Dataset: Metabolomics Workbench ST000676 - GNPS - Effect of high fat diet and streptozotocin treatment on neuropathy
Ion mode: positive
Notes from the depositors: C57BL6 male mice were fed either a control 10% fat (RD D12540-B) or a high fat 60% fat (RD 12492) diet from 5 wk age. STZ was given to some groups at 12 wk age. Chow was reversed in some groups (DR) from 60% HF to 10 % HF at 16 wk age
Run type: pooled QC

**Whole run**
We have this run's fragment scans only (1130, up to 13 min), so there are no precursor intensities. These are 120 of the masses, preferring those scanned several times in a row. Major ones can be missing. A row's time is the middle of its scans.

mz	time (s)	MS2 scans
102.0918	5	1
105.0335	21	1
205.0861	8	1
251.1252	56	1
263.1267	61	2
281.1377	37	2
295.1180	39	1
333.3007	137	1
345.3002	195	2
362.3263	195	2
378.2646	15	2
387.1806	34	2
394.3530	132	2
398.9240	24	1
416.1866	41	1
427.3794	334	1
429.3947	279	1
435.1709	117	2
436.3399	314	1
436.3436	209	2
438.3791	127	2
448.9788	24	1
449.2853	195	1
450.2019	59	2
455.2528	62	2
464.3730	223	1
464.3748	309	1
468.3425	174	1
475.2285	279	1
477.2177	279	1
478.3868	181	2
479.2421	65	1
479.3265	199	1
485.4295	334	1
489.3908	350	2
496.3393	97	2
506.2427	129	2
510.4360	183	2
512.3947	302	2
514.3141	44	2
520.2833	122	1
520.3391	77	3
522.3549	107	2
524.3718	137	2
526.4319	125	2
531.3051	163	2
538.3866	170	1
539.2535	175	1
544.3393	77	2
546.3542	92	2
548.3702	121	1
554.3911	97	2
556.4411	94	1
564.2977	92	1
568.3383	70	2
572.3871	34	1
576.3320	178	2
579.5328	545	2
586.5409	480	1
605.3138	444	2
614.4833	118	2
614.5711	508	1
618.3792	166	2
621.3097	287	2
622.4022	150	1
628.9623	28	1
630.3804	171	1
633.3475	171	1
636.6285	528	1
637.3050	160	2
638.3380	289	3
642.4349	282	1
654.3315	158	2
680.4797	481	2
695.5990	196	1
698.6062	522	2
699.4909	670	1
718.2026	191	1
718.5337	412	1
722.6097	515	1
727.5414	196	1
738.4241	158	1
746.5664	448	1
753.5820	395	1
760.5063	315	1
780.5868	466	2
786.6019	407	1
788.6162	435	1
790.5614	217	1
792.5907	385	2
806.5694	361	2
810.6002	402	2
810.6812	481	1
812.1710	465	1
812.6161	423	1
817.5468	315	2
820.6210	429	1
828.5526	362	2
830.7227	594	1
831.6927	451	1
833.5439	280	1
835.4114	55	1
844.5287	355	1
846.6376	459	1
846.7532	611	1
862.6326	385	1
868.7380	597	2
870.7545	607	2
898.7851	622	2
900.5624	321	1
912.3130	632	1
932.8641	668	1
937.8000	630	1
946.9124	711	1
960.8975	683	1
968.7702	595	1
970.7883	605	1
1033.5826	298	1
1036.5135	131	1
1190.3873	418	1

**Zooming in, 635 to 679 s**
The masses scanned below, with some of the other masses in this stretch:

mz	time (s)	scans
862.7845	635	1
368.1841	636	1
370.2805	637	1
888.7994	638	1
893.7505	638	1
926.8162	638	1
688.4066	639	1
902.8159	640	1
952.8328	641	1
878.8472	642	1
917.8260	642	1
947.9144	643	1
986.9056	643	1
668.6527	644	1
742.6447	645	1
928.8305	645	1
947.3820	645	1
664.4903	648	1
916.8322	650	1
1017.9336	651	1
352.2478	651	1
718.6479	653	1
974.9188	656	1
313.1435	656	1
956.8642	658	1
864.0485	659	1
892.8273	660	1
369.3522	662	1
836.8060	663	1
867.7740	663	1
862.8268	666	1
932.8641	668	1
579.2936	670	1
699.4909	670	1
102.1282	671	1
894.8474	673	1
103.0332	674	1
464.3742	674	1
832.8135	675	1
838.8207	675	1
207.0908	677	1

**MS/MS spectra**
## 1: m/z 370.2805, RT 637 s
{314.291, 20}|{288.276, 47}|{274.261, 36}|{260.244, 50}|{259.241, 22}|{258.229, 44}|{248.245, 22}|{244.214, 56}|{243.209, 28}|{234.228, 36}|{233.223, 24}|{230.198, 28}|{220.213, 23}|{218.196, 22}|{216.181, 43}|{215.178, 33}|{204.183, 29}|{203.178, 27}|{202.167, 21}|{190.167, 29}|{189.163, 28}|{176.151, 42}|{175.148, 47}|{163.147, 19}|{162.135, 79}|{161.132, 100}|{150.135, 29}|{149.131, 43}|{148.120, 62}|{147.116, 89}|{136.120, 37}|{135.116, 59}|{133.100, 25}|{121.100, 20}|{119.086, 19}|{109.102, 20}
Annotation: Small ions: 161.132 C12H17+, 147.116 C11H15+, 135.116 C10H15+, 121.100 C9H13+, 119.086 C9H11+, 109.102 C8H13+.

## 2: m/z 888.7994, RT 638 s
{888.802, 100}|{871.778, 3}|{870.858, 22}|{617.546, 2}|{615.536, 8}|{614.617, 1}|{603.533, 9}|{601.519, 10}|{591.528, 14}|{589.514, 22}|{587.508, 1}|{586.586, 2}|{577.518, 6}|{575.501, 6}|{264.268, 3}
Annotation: [M+NH4]+ of TG 53:3, C56H102O6 (rule-based lipid annotation). Sum composition; the individual chains are not resolved.
Assigned peaks: 264.268 C18H34N+; 575.501 C37H67O4+; 577.518 C37H69O4+; 589.514 C38H69O4+; 601.519 C39H69O4+; 603.533 C39H71O4+; 615.536 C40H71O4+; 617.546 C40H73O4+; 871.778 C56H103O6+; 888.802 C56H106NO6+ precursor

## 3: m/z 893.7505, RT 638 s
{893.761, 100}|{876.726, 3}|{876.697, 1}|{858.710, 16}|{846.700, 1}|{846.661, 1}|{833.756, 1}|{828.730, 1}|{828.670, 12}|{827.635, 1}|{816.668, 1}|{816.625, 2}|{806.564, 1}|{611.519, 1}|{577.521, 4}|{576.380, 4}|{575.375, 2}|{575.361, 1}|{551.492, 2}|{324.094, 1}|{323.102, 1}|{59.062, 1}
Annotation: Appears at about the same time as scan 2, and the two masses fit one molecule, C56H102O6, as [M+NH4]+ there and [M+Na]+ here. The ion is then C56H102NaO6+.

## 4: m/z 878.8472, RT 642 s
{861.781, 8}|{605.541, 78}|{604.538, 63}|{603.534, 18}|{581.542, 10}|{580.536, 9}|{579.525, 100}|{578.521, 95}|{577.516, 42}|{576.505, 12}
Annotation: Best ion formula, uncertain: C56H112NO5+.

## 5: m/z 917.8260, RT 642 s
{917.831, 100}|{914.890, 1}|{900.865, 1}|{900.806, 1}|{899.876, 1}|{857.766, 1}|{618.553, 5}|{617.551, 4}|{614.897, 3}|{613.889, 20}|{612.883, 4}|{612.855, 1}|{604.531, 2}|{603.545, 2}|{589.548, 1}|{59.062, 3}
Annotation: Best ion formula, uncertain: C57H109N2O6+. This ion alone may not settle the call.

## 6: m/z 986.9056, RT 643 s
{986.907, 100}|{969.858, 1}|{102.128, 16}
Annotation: Best ion formula, uncertain: C63H120NO6+. A better scan would help confirm this. (p = 0.76)

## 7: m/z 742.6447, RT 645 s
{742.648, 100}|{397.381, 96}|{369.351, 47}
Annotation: [M+NH4]+ of C51H80O2; probably SE 29:1/22:6, CCC=CCC=CCC=CCC=CCC=CCC=CCCC(=O)OC1CCC2(C)C(=CCC3C2CCC2(C)C(C(C)CCC(CC)C(C)C)CCC32)C1 or a near isomer. (p = 0.70). Likely class: Steroids and steroid derivatives.
Assigned peaks: 369.351 C27H45+; 397.381 C29H49+; 742.648 C51H84NO2+ precursor

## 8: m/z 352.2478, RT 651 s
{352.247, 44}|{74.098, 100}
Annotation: Ion formula C20H34NO4+; adduct and structure open. A better scan would help confirm this.

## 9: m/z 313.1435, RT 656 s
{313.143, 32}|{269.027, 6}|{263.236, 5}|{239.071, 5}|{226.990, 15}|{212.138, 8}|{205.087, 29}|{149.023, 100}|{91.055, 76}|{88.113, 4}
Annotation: [M+H]+ of C19H20O4; probably Benzyl butyl phthalate, CCCCOC(=O)c1ccccc1C(=O)OCc1ccccc1 or a near isomer. (p = 0.79). Likely class: Benzene and substituted derivatives.
Structure candidates for C19H20O4 [M+H]+, most likely first: Benzyl butyl phthalate, CCCCOC(=O)c1ccccc1C(=O)OCc1ccccc1 (44%); other (56%)
Assigned peaks: 91.055 C7H7+; 149.023 C8H5O3+; 205.087 C12H13O3+; 239.071 C15H11O3+; 313.143 C19H21O4+ precursor

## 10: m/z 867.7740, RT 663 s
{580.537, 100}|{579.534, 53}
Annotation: Ion formula C55H104NaO5+; adduct and structure open. This ion alone may not settle the call.

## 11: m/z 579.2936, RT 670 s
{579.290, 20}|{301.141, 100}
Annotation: Ion formula C32H44NaO8+; adduct and structure open. A better scan would help confirm this. (p = 0.97).
Assigned peaks: 301.141 C16H22NaO4+; 579.290 C32H44NaO8+ precursor

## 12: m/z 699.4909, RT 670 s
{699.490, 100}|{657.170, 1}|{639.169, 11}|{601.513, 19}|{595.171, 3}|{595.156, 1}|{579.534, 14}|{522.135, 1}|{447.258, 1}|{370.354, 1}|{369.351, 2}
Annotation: Likely formula C37H73O8P ([M+Na]+, ion C37H73NaO8P+). (p = 0.81). Likely class: Glycerophospholipids.
Assigned peaks: 369.351 C27H45+; 579.534 C35H72NaO4+; 601.513 C37H70NaO4+; 699.490 C37H73NaO8P+ precursor

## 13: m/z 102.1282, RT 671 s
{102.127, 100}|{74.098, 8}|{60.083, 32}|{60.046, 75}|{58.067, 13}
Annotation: Best ion formula, uncertain: C6H16N+. Possibly formed in the source. Much of the strong signal is not assigned to this ion.

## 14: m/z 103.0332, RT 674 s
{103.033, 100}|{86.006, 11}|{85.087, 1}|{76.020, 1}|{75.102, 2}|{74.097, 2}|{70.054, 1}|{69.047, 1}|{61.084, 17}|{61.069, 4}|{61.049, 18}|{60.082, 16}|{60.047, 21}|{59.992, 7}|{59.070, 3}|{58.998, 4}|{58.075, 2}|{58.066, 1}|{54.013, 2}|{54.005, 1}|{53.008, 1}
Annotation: Mass differences fit NH3 to 86.006.

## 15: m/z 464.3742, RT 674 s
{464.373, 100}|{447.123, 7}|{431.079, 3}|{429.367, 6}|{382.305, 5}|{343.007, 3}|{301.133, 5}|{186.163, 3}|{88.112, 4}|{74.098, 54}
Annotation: Best ion formula, uncertain: C28H50NO4+. A better scan would help confirm this.

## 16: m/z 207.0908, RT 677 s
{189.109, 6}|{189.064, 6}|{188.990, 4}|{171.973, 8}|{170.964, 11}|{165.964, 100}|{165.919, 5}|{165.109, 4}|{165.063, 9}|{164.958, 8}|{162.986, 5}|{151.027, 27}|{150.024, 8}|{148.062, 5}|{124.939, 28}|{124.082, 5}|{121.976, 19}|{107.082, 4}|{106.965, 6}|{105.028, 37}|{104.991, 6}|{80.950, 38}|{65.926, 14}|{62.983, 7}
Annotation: Likely inorganic or metal-containing ion. A better scan would help confirm this. (p = 0.78)

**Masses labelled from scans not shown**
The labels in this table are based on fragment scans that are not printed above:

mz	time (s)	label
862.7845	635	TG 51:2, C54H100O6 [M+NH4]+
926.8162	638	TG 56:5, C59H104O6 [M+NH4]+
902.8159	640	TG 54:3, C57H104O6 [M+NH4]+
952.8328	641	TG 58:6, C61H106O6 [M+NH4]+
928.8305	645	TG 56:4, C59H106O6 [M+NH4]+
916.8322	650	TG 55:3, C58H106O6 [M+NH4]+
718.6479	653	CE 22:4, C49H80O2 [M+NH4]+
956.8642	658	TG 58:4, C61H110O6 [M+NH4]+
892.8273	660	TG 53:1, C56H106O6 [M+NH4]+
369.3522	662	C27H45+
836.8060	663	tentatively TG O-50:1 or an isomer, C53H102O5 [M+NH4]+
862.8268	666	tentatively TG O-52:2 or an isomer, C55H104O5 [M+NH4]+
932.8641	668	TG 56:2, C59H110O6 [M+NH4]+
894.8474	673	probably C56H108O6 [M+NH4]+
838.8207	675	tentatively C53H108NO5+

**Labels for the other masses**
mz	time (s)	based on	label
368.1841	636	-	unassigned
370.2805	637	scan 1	unassigned
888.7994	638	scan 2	TG 53:3, C56H102O6 [M+NH4]+
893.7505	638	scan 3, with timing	probably [M+Na]+ of the molecule that gives 888.7994 (TG 53:3)
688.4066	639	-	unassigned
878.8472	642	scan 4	tentatively C56H112NO5+
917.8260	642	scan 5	tentatively C57H109N2O6+
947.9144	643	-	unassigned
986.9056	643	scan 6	tentatively C63H120NO6+
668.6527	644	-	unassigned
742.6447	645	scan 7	likely SE 29:1/22:6 or an isomer, C51H80O2 [M+NH4]+
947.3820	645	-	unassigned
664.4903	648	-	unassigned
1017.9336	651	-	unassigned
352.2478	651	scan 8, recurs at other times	probably C20H34NO4+ (perhaps background, or a peak's tail)
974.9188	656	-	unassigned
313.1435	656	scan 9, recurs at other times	likely Benzyl butyl phthalate or an isomer, C19H20O4 [M+H]+, usually a lab contaminant (perhaps background, or a peak's tail)
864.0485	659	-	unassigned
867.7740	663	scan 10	probably C55H104NaO5+
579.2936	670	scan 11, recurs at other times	probably C32H44NaO8+ (perhaps background, or a peak's tail)
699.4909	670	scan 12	probably C37H73O8P [M+Na]+
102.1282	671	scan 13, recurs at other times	tentatively C6H16N+ (the spectrum may be mixed) (perhaps background, or a peak's tail)
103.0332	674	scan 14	unassigned
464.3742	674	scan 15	tentatively C28H50NO4+
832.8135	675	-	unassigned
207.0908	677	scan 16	probably an inorganic or metal-containing ion

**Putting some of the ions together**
- At 638 s, 2 masses probably come from one molecule, TG 53:3 (C56H102O6): 888.7994 [M+NH4]+ and 893.7505 [M+Na]+.